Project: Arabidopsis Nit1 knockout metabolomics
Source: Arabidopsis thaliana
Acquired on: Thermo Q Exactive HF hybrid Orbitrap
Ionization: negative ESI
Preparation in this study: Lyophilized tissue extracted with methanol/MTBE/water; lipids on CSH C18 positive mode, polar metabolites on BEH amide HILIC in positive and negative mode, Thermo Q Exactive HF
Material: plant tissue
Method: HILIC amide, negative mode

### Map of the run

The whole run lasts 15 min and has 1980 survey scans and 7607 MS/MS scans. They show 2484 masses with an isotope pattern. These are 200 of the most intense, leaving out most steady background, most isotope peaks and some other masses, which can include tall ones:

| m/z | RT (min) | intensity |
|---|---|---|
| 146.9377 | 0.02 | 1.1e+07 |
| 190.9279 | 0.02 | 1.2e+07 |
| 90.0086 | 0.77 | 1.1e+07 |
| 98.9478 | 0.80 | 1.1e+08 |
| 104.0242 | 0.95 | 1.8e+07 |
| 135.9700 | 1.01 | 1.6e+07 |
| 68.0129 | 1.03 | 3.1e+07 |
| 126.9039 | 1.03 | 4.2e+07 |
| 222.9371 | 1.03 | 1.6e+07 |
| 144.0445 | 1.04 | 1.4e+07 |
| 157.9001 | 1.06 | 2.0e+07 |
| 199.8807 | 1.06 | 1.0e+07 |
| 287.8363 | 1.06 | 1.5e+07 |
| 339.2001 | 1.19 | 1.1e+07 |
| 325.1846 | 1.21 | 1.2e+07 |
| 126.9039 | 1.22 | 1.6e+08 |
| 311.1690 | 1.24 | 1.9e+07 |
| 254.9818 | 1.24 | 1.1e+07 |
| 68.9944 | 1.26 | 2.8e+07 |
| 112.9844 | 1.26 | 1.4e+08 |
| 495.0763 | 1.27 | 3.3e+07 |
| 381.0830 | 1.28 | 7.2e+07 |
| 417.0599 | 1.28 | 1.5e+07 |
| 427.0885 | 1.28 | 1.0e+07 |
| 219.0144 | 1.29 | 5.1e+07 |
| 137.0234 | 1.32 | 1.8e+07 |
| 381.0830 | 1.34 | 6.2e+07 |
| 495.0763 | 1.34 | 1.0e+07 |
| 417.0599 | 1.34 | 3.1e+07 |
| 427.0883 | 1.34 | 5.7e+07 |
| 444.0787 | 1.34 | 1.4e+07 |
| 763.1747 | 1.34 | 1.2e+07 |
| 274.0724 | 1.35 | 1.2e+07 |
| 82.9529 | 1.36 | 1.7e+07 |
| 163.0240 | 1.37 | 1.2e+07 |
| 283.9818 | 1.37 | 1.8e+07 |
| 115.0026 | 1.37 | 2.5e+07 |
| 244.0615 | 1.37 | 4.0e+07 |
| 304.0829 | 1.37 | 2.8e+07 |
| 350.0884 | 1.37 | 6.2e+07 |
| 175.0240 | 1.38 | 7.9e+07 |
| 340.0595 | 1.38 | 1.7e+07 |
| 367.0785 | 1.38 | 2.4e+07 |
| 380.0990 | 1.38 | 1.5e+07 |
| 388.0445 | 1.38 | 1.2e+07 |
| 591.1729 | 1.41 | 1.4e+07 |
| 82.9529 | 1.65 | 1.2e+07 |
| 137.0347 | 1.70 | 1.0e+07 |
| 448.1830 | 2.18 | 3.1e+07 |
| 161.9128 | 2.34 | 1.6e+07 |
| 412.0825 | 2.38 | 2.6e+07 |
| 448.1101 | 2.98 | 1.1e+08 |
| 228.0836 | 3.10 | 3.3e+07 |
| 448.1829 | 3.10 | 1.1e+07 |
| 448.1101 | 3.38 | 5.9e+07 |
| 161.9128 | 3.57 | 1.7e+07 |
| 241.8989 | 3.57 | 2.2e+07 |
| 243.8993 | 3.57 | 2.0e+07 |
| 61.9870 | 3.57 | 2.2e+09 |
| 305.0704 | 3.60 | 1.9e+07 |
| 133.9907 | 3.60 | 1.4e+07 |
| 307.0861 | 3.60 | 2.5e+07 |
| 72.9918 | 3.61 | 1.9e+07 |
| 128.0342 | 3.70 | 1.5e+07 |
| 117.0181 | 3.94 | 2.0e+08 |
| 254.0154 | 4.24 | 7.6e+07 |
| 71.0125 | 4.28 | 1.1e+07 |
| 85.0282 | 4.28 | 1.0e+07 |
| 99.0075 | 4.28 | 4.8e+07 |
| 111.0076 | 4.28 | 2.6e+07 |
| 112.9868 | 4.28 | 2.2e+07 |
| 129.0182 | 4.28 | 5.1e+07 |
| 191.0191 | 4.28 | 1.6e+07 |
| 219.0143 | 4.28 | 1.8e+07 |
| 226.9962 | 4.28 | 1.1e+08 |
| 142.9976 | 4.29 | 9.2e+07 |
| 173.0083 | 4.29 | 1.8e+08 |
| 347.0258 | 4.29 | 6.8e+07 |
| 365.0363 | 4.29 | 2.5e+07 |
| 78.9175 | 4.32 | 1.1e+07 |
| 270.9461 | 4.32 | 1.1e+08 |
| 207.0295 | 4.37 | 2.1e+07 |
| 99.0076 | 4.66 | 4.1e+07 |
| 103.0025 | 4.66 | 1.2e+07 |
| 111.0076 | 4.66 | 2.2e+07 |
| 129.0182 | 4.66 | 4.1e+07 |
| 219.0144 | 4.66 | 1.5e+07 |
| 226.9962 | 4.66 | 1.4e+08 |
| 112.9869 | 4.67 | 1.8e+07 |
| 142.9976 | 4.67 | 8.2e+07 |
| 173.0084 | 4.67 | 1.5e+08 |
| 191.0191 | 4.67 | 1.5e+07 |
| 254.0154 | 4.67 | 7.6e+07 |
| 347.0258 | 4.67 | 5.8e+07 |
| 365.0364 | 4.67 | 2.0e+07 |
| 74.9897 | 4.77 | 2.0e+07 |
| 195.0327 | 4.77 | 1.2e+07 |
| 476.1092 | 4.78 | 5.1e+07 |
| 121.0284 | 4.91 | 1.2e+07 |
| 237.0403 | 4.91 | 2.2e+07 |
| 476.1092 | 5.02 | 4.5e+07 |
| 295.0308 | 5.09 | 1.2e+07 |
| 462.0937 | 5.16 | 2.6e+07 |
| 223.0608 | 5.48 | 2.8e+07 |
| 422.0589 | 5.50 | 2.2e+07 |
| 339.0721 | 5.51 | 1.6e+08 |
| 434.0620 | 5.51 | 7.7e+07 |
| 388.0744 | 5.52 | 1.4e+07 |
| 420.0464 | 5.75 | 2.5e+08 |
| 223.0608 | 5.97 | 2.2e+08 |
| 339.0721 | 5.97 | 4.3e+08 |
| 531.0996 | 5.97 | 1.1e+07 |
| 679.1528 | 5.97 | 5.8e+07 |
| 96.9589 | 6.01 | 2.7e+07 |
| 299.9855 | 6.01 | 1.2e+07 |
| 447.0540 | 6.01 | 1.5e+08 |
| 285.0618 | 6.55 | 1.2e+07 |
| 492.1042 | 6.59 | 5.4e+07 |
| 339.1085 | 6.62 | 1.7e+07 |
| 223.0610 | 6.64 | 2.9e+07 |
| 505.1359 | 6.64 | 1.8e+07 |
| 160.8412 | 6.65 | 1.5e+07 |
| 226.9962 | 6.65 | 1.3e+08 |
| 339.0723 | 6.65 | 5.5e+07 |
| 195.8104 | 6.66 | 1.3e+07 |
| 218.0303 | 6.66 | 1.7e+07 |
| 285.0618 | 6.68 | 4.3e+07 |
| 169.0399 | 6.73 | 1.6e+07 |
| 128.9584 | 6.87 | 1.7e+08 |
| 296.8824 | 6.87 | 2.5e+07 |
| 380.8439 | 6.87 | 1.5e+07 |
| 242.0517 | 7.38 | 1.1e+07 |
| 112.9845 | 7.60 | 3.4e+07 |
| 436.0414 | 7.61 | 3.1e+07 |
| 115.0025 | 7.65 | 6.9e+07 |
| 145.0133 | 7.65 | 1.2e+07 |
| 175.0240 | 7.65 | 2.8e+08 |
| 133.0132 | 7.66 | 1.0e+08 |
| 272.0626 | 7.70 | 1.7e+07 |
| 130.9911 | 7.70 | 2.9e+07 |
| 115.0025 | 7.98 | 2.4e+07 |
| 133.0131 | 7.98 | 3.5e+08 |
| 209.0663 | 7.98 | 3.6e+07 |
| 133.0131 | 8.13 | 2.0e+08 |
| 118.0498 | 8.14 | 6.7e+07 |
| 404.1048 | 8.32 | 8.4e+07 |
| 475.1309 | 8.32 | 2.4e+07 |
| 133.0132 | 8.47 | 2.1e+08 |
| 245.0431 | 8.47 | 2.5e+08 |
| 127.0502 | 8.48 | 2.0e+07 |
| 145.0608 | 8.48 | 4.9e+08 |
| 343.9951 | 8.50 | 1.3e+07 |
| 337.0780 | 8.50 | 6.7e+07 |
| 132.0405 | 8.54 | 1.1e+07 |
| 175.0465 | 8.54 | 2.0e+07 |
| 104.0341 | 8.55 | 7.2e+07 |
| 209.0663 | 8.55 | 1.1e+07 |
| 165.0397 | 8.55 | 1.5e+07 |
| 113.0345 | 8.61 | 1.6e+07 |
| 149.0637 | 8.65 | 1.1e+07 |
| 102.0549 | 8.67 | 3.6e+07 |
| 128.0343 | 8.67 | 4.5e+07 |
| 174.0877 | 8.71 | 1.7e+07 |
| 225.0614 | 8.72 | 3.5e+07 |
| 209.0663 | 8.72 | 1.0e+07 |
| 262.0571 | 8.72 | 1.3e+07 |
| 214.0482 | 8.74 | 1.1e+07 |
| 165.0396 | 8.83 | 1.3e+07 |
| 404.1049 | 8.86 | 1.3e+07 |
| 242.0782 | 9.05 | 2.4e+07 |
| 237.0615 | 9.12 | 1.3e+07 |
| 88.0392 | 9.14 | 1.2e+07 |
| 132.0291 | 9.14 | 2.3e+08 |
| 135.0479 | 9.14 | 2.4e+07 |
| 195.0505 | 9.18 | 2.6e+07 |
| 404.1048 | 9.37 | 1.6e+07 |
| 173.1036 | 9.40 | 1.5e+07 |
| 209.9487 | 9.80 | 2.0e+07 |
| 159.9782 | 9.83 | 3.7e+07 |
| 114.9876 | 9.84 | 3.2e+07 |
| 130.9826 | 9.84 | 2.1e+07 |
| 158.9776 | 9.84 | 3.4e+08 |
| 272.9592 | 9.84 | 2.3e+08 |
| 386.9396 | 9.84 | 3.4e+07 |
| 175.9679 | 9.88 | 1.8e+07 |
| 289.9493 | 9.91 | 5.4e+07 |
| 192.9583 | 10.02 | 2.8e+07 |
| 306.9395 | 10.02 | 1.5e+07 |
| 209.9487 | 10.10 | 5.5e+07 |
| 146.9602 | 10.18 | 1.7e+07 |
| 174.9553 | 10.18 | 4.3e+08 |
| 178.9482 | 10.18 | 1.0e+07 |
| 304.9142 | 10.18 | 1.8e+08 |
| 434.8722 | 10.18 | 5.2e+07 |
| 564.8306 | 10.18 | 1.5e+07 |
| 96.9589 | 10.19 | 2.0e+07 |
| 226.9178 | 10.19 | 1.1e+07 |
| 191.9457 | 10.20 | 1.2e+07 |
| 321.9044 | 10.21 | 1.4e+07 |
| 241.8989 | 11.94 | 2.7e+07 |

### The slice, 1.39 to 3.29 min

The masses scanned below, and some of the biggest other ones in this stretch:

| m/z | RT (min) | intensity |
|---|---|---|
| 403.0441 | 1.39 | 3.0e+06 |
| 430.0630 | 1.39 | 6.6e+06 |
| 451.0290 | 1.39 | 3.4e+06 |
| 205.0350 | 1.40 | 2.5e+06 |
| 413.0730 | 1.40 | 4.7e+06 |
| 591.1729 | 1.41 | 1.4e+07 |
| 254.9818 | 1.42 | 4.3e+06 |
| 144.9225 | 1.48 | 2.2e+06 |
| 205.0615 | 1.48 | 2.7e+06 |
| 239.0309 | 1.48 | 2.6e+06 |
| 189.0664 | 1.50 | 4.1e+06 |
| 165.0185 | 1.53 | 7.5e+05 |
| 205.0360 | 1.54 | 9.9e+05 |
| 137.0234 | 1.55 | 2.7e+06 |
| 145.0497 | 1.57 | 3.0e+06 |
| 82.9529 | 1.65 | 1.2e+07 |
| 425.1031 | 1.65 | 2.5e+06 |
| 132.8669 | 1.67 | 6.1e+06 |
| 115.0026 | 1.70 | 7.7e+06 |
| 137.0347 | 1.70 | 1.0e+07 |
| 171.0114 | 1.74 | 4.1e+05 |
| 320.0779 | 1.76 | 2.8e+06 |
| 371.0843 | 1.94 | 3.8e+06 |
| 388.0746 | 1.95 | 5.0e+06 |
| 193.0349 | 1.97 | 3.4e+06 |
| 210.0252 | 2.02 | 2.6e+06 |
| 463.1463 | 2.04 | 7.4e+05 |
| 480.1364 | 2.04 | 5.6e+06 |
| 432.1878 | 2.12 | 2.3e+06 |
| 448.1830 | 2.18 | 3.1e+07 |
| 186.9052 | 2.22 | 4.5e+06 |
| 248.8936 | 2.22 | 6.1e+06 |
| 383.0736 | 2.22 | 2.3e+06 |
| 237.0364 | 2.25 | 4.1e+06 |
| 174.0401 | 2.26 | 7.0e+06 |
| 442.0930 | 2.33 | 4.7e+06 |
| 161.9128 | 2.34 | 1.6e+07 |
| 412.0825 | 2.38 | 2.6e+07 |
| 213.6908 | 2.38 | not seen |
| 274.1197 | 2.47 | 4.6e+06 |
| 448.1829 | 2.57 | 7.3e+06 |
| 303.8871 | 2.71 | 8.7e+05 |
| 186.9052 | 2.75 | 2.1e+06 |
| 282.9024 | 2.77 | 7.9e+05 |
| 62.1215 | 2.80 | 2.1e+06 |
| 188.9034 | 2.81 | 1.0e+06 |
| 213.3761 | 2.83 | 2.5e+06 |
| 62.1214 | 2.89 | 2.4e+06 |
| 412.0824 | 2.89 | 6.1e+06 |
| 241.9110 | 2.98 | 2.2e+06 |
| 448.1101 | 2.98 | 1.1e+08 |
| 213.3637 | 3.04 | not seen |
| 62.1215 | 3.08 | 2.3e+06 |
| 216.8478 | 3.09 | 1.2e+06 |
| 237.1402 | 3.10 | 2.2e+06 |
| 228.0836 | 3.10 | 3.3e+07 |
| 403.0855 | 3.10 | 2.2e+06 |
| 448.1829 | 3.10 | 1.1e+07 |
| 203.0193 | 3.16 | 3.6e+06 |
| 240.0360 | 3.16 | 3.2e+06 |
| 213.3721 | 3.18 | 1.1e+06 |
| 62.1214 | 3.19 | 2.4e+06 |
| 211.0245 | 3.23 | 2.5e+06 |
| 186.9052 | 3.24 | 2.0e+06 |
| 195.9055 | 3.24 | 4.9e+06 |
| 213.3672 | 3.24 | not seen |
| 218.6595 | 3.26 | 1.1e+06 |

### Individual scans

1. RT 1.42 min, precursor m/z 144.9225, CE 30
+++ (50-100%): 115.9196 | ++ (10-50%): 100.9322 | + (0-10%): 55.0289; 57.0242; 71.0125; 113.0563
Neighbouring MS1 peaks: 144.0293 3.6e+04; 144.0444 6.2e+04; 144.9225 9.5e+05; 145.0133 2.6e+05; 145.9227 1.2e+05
Reads as inorganic or metal-containing ion.

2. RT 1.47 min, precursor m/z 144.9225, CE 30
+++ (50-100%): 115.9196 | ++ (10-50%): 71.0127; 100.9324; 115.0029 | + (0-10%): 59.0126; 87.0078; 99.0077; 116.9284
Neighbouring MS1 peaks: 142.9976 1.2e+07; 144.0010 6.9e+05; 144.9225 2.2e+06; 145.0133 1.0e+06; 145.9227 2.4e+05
Reads as inorganic or metal-containing ion.

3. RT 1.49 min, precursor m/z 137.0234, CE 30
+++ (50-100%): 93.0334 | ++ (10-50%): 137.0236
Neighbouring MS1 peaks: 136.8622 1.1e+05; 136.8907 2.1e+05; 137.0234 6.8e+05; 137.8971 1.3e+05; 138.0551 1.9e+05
Ion C7H5O3-, likely [M-H]- of C7H6O3; structure open. A better scan would help confirm this.
Candidates for C7H6O3 [M-H]-, with the chance of each: 23% Salicylic acid, O=C(O)c1ccccc1O | 12% 4-Hydroxybenzoic acid, O=C(O)c1ccc(O)cc1 | 7% O=C(O)C1=CC(=CO)C=C1 | 7% 3-hydroxybenzoic acid, O=C(O)c1cccc(O)c1 | 51% something else
Peak formulas, by exact mass: 93.0334 = C6H5O- loss of CO2 | 137.0236 = C7H5O3- (precursor)

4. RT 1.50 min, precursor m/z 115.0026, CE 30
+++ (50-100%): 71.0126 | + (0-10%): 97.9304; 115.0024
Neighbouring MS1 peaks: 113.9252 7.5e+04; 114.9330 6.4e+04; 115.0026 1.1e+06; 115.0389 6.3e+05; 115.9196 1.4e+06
Ion C4H3O4-, likely [M-H]- of C4H4O4; structure open.
Peak formulas, by exact mass: 71.0126 = C3H3O2- loss of CO2 | 115.0024 = C4H3O4- (precursor)

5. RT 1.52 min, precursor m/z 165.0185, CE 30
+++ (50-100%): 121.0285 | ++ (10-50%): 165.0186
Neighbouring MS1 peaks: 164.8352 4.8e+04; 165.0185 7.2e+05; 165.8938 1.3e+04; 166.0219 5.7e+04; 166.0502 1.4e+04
Ion C8H5O4-, likely [M-H]- of C8H6O4; structure open. A better scan would help confirm this.
Peak formulas, by exact mass: 121.0285 = C7H5O2- loss of CO2 | 165.0186 = C8H5O4- (precursor)

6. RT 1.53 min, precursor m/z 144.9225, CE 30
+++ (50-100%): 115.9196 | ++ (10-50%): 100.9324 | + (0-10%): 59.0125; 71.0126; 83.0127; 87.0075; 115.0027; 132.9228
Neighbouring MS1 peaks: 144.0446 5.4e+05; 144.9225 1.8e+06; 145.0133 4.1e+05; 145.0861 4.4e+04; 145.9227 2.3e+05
Reads as inorganic or metal-containing ion.

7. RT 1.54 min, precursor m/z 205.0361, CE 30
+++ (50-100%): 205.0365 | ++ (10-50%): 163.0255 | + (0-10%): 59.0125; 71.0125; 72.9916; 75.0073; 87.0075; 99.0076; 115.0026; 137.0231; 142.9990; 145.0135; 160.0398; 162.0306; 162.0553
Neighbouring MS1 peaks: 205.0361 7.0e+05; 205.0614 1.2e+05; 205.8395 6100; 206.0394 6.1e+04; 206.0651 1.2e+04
Not annotated.

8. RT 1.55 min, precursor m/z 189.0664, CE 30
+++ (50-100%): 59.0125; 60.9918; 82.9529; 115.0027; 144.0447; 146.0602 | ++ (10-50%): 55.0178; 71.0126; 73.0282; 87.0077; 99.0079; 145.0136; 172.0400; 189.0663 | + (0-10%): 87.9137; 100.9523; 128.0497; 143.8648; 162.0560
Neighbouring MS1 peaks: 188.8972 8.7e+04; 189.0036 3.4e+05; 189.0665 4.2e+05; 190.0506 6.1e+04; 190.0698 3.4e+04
Ion formula C10H9N2O2-; adduct and structure open. A better scan would help confirm this. Much of the strong signal is not assigned to this ion. The spectrum may be mixed.

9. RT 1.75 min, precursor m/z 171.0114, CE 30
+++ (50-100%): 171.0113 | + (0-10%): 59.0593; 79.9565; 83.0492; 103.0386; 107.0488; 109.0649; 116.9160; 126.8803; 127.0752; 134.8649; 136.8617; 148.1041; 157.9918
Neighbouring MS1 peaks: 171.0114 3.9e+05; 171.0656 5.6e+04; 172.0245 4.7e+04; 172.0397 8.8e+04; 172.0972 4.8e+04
Best ion formula, uncertain: C7H7O3S-.

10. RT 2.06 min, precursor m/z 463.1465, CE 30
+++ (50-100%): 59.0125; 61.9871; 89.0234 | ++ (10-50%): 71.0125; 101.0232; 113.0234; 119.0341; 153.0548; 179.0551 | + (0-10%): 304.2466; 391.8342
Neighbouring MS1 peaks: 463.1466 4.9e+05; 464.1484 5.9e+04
Ion formula C19H27O13-; adduct and structure open.
Peak formulas, by exact mass: 59.0125 = C2H3O2- | 71.0125 = C3H3O2- | 89.0234 = C3H5O3- | 101.0232 = C4H5O3- | 113.0234 = C5H5O3- | 119.0341 = C4H7O4- | 153.0548 = C8H9O3- | 179.0551 = C6H11O6-

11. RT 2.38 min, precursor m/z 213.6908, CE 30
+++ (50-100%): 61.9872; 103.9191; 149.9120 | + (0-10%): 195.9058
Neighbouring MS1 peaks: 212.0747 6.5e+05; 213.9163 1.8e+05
Reads as inorganic or metal-containing ion.

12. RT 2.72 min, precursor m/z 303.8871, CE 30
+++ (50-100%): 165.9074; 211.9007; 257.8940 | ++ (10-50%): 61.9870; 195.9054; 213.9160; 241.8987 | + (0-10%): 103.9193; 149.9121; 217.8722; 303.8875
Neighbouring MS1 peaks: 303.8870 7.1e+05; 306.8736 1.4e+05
Reads as inorganic or metal-containing ion.

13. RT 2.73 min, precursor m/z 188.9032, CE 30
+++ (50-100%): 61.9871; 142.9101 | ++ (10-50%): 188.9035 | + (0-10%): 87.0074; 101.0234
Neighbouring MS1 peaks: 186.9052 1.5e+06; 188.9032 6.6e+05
Reads as inorganic or metal-containing ion.

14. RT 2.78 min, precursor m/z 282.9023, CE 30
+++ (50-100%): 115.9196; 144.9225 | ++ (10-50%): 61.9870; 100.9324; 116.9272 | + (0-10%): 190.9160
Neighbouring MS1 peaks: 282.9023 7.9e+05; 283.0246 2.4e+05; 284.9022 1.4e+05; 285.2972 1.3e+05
Reads as inorganic or metal-containing ion.

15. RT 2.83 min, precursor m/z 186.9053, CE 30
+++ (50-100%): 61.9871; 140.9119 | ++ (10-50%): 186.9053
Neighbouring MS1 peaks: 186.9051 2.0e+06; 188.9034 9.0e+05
Reads as inorganic or metal-containing ion.

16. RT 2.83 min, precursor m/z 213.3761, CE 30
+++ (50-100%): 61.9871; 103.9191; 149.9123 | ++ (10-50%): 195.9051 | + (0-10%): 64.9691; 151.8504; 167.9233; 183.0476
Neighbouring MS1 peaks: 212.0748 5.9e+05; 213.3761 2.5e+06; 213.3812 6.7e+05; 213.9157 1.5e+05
Reads as inorganic or metal-containing ion.

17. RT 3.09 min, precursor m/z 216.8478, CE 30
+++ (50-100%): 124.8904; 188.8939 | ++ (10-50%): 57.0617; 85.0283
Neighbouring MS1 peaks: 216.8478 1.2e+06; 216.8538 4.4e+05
Reads as inorganic or metal-containing ion.

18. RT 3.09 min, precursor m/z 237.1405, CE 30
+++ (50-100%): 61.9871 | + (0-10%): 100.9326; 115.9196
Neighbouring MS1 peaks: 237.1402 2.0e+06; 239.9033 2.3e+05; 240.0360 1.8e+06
Reads as inorganic or metal-containing ion.

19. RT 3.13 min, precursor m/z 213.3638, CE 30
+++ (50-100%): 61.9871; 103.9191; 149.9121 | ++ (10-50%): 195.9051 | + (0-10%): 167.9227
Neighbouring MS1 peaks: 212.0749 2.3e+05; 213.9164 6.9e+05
Reads as inorganic or metal-containing ion.

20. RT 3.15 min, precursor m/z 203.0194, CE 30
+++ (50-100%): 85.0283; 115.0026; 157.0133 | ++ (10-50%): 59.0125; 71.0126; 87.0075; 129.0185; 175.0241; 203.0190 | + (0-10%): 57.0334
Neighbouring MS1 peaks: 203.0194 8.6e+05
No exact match. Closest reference: Ascorbic acid, O=C1OC(C(O)CO)C(O)=C1O ([M-H]- 175.0248), shifted by +27.9949 (+CO). That gives C7H8O7 ([M-H]-). The formula is firmer than the structure.
Peak formulas, by exact mass: 59.0125 = C2H3O2- | 71.0126 = C3H3O2- | 85.0283 = C4H5O2- | 87.0075 = C3H3O3- | 115.0026 = C4H3O4- loss of C3H4O3 | 129.0185 = C5H5O4- loss of C2H2O3 | 157.0133 = C6H5O5- loss of CH2O2 | 203.0190 = C7H7O7- (precursor)

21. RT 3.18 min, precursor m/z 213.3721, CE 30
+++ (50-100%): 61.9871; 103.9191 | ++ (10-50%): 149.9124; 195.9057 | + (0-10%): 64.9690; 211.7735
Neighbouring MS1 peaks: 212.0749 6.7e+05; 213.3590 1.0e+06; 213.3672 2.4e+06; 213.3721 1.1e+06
Reads as inorganic or metal-containing ion. The spectrum may be mixed.

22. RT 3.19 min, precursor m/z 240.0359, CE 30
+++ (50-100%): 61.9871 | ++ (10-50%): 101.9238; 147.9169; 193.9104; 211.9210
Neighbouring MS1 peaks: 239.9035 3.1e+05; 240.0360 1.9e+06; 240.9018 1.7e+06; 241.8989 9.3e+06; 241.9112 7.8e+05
Reads as inorganic or metal-containing ion.

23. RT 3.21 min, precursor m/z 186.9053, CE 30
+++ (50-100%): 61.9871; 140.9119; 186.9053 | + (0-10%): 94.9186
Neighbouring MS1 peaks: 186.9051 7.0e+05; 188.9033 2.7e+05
Reads as inorganic or metal-containing ion.

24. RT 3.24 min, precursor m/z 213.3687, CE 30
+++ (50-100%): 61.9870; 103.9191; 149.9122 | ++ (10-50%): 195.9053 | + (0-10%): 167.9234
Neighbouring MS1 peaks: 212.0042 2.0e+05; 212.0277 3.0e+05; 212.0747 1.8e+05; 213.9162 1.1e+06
Reads as inorganic or metal-containing ion.

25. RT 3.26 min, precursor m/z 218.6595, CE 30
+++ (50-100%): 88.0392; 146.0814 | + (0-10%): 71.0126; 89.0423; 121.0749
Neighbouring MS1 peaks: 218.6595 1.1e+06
Unassigned.

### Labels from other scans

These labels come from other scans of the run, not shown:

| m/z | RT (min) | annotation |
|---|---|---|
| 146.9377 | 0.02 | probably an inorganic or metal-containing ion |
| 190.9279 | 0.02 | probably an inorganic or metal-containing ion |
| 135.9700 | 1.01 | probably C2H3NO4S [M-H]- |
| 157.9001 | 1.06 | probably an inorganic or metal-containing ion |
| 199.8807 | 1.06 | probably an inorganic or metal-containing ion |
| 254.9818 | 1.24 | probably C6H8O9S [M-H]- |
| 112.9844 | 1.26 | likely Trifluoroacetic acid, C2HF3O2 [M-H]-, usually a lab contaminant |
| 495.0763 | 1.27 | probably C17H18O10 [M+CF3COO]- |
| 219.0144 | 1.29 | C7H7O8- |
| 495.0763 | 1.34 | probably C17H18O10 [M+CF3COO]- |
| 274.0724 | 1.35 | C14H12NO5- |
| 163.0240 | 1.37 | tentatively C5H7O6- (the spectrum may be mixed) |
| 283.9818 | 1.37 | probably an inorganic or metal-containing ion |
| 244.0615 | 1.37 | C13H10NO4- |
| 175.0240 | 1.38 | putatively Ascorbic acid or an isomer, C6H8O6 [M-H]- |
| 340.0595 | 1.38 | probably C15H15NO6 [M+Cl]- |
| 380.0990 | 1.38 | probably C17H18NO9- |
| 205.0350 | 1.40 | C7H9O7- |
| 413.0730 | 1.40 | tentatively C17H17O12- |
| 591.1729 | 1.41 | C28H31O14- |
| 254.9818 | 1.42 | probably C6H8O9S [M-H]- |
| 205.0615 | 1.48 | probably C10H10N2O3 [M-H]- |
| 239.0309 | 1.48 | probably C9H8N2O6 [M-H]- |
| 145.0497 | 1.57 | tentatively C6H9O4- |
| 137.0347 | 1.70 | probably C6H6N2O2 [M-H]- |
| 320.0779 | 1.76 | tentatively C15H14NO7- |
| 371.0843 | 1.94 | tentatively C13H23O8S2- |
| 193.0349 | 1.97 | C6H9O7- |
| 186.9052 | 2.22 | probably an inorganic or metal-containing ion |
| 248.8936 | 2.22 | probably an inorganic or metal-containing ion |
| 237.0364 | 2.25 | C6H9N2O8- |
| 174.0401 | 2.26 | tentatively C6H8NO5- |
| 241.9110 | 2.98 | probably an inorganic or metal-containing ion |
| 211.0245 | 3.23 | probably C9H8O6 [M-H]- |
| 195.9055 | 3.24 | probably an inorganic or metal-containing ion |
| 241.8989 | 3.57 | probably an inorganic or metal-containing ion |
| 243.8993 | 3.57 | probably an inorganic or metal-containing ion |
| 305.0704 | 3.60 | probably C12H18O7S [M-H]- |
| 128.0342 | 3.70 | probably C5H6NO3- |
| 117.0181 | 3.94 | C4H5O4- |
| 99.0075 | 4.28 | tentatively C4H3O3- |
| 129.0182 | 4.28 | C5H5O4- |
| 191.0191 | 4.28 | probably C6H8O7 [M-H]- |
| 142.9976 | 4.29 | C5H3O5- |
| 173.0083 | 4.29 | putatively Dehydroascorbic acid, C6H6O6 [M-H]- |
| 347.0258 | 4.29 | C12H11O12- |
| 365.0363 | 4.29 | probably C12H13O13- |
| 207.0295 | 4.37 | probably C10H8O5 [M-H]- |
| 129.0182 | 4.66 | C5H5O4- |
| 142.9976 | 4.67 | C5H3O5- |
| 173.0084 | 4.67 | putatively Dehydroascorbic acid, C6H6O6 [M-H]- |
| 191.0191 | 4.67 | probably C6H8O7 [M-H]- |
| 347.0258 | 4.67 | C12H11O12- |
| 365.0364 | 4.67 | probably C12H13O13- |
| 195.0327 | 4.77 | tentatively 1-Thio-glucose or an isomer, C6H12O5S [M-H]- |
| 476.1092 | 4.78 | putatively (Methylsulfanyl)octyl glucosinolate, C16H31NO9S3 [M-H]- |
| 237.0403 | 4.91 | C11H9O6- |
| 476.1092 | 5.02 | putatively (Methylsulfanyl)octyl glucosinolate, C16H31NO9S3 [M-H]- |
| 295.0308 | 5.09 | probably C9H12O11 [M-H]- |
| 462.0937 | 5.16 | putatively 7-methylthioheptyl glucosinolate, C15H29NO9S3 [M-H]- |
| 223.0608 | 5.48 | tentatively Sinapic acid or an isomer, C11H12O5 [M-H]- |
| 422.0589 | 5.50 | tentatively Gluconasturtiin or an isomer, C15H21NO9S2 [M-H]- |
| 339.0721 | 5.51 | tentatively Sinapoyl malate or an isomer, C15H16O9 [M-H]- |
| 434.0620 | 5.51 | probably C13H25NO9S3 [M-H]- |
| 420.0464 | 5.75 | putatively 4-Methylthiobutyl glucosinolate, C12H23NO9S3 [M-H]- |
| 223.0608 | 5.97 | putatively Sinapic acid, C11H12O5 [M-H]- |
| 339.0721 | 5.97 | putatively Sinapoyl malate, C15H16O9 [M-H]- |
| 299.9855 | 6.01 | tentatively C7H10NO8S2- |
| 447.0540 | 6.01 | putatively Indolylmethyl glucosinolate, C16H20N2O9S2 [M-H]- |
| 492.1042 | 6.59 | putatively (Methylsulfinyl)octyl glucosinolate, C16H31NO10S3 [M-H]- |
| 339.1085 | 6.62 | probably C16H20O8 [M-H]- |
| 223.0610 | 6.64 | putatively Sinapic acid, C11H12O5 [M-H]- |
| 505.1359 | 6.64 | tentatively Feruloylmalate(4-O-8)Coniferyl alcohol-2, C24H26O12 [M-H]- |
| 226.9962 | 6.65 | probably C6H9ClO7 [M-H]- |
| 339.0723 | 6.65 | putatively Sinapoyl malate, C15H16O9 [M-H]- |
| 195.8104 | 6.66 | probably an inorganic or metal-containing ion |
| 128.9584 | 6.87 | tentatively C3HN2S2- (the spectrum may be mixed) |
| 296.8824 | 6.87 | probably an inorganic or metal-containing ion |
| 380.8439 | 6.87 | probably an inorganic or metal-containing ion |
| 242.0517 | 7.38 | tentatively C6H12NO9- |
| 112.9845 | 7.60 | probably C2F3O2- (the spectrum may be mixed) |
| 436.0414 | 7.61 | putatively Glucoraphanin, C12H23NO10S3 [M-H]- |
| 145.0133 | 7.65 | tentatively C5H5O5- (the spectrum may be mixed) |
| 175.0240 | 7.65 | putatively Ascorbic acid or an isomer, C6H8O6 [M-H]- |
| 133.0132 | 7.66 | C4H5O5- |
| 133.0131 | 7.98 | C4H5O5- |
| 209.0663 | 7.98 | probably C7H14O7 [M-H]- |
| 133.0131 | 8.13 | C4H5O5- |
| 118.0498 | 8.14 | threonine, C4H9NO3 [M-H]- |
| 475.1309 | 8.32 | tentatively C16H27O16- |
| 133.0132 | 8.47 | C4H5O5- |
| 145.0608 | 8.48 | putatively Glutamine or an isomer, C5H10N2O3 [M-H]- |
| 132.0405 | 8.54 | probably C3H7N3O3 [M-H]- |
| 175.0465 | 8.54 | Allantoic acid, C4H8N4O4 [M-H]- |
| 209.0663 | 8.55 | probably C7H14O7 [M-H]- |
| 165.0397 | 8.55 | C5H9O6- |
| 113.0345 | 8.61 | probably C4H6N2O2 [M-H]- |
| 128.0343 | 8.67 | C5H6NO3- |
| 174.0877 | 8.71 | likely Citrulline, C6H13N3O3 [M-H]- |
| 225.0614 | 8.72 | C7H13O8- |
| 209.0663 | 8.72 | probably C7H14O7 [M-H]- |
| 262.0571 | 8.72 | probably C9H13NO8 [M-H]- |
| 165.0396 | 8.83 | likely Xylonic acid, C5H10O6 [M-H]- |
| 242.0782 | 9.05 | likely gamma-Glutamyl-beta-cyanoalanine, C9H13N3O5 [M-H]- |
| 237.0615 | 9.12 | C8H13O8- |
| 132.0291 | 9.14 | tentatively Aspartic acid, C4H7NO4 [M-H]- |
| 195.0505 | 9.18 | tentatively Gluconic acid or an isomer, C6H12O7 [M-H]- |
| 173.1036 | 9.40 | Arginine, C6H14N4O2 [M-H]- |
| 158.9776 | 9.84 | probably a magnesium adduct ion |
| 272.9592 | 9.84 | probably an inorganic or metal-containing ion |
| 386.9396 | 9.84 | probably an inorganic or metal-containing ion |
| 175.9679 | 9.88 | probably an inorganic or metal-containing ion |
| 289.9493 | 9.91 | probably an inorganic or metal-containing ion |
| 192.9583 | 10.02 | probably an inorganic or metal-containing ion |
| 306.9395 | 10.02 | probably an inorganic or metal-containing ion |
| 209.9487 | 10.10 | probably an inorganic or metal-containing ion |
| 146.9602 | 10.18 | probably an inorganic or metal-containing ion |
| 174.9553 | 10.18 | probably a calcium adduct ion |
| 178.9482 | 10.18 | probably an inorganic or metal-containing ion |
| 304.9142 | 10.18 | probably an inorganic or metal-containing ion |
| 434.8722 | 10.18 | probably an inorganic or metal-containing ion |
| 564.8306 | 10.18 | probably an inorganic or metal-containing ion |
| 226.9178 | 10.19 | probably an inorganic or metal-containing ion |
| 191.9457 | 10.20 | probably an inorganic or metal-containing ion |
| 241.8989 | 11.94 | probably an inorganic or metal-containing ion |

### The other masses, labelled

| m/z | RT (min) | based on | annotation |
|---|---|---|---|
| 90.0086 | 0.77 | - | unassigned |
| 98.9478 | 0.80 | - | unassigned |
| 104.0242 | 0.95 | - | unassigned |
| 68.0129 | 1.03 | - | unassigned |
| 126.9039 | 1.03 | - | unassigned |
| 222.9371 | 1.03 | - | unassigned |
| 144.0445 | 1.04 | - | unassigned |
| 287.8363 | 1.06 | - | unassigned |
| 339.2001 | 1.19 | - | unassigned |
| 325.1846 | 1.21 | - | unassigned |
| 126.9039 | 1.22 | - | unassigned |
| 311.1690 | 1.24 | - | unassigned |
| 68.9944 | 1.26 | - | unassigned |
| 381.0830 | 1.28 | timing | probably [M-H]- of the molecule that gives 495.0763 (C17H18O10) |
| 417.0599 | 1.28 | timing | probably [M+Cl]- of the molecule that gives 495.0763 (C17H18O10) |
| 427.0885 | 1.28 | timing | probably [M+HCOO]- of the molecule that gives 495.0763 (C17H18O10) |
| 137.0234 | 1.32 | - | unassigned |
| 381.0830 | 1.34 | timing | probably [M-H]- of the molecule that gives 495.0763 (C17H18O10) |
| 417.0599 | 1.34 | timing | probably [M+Cl]- of the molecule that gives 495.0763 (C17H18O10) |
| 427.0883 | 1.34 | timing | probably [M+HCOO]- of the molecule that gives 495.0763 (C17H18O10) |
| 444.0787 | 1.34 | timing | probably [M+NO3]- of the molecule that gives 495.0763 (C17H18O10) |
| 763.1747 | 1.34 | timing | probably [2M-H]- of the molecule that gives 495.0763 (C17H18O10) |
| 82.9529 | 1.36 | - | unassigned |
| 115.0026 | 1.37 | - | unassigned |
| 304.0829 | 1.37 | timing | probably [M-H]- of the molecule that gives 340.0595 (C15H15NO6) |
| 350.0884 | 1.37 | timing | probably [M+HCOO]- of the molecule that gives 340.0595 (C15H15NO6) |
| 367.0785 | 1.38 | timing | probably [M+NO3]- of the molecule that gives 340.0595 (C15H15NO6) |
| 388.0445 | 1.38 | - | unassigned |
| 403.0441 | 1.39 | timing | probably [M+Cl]- of the molecule that gives 413.0730 (tentatively C16H16O10) |
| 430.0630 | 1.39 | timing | probably [M+NO3]- of the molecule that gives 413.0730 (tentatively C16H16O10) |
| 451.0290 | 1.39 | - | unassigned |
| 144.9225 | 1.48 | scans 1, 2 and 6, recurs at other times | probably an inorganic or metal-containing ion (perhaps background, or a peak's tail) |
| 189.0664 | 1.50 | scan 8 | probably C10H9N2O2- (the spectrum may be mixed) |
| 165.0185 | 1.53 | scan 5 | probably C8H6O4 [M-H]- |
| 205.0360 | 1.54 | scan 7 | unassigned |
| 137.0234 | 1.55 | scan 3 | probably C7H6O3 [M-H]- |
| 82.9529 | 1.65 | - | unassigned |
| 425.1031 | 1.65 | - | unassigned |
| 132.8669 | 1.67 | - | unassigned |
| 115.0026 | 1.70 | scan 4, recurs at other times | probably C4H4O4 [M-H]- (perhaps background, or a peak's tail) |
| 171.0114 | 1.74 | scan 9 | tentatively C7H7O3S- |
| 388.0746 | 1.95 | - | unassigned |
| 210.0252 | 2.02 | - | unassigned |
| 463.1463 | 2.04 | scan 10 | C19H27O13- |
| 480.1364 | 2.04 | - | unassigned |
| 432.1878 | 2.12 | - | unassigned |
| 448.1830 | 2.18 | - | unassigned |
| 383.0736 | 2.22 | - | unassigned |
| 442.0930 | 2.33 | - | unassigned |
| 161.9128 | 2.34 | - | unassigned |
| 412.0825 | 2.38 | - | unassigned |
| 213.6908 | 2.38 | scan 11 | probably an inorganic or metal-containing ion (not in the survey scan, so doubtful) |
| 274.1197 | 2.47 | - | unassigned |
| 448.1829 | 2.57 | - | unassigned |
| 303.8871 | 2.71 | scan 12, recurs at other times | probably an inorganic or metal-containing ion (perhaps background, or a peak's tail) |
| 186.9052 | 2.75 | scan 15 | probably an inorganic or metal-containing ion |
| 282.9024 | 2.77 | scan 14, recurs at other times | probably an inorganic or metal-containing ion (perhaps background, or a peak's tail) |
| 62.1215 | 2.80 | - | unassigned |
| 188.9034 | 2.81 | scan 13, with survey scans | probably an isotope peak of 186.9052 |
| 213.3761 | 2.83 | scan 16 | probably an inorganic or metal-containing ion |
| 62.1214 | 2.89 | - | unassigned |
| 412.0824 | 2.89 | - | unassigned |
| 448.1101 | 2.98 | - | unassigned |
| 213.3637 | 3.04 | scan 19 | probably an inorganic or metal-containing ion (not in the survey scan, so doubtful) |
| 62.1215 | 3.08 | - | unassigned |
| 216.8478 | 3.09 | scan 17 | probably an inorganic or metal-containing ion |
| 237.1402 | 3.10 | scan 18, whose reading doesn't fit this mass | unassigned |
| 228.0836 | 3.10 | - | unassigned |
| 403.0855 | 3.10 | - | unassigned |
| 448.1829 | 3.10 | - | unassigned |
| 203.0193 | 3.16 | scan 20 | probably C7H8O7 [M-H]- |
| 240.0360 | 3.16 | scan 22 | probably an inorganic or metal-containing ion |
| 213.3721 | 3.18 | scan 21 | probably an inorganic or metal-containing ion |
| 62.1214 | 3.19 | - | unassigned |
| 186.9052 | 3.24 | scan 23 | probably an inorganic or metal-containing ion |
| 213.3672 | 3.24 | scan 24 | probably an inorganic or metal-containing ion (not in the survey scan, so doubtful) |
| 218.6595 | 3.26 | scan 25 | unassigned |
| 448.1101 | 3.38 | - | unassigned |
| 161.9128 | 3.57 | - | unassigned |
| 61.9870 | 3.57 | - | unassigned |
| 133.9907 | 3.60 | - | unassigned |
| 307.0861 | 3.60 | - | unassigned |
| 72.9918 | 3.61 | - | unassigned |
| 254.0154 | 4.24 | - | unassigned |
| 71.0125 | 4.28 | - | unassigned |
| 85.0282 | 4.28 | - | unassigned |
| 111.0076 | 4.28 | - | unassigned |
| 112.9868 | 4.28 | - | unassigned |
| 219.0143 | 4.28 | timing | probably [M+HCOO]- of the molecule that gives 173.0083 (putatively Dehydroascorbic acid) |
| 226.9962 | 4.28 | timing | probably [M+Cl]- of the molecule that gives 191.0191 (C6H8O7) |
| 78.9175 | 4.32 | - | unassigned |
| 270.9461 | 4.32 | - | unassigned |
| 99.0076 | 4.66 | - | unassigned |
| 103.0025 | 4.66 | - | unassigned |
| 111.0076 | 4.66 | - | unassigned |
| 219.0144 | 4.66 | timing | probably [M+HCOO]- of the molecule that gives 173.0084 (putatively Dehydroascorbic acid) |
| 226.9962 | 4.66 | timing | probably [M+Cl]- of the molecule that gives 191.0191 (C6H8O7) |
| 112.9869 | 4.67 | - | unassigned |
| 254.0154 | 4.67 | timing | probably [M+NO3]- of the molecule that gives 191.0191 (C6H8O7) |
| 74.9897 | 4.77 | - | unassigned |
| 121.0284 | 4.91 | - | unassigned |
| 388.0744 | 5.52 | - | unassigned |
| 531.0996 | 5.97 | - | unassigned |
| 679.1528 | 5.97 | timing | probably [2M-H]- of the molecule that gives 339.0721 (putatively Sinapoyl malate) |
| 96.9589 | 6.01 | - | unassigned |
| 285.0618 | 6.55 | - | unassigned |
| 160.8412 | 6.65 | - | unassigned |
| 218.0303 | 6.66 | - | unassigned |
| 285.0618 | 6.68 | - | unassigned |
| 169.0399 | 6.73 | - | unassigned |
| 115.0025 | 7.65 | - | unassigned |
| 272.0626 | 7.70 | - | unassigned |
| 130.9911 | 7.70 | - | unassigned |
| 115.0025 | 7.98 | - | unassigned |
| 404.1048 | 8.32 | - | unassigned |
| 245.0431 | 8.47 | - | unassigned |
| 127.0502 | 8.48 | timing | probably [M-H-H2O]- of the molecule that gives 145.0608 (putatively Glutamine or an isomer) |
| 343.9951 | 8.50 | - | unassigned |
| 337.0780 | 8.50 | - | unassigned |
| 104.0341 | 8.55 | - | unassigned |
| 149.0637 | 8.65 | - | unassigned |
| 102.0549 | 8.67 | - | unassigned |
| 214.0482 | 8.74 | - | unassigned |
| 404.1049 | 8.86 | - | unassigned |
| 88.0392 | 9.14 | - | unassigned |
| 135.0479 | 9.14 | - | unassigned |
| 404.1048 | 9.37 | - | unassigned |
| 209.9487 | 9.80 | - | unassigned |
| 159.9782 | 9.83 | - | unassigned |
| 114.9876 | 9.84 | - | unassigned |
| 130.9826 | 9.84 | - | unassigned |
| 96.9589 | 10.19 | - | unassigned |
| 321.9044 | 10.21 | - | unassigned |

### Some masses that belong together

- At 1.27 min, 4 masses probably come from one molecule, C17H18O10: 495.0763 [M+CF3COO]-, 381.0830 [M-H]-, 427.0885 [M+HCOO]- and 417.0599 [M+Cl]-.
- At 1.34 min, 6 masses probably come from one molecule, C17H18O10: 495.0763 [M+CF3COO]-, 381.0830 [M-H]-, 427.0883 [M+HCOO]-, 417.0599 [M+Cl]-, 444.0787 [M+NO3]- and 763.1747 [2M-H]-.
- At 1.38 min, 4 masses probably come from one molecule, C15H15NO6: 340.0595 [M+Cl]-, 304.0829 [M-H]-, 350.0884 [M+HCOO]- and 367.0785 [M+NO3]-.
- At 1.40 min, 3 masses probably come from one molecule, C16H16O10: 413.0730 [M+HCOO]-, 403.0441 [M+Cl]- and 430.0630 [M+NO3]-.
- At 4.28 min, 2 masses probably come from one molecule, C6H8O7: 191.0191 [M-H]- and 226.9962 [M+Cl]-.
- At 4.29 min, 2 masses probably come from one molecule, putatively Dehydroascorbic acid (C6H6O6): 173.0083 [M-H]- and 219.0143 [M+HCOO]-.
- At 4.67 min, 2 masses probably come from one molecule, putatively Dehydroascorbic acid (C6H6O6): 173.0084 [M-H]- and 219.0144 [M+HCOO]-.
- At 4.67 min, 3 masses probably come from one molecule, C6H8O7: 191.0191 [M-H]-, 226.9962 [M+Cl]- and 254.0154 [M+NO3]-.
- At 5.97 min, 2 masses probably come from one molecule, putatively Sinapoyl malate (C15H16O9): 339.0721 [M-H]- and 679.1528 [2M-H]-.
- At 8.48 min, 2 masses probably come from one molecule, putatively Glutamine or an isomer (C5H10N2O3): 145.0608 [M-H]- and 127.0502 [M-H-H2O]-.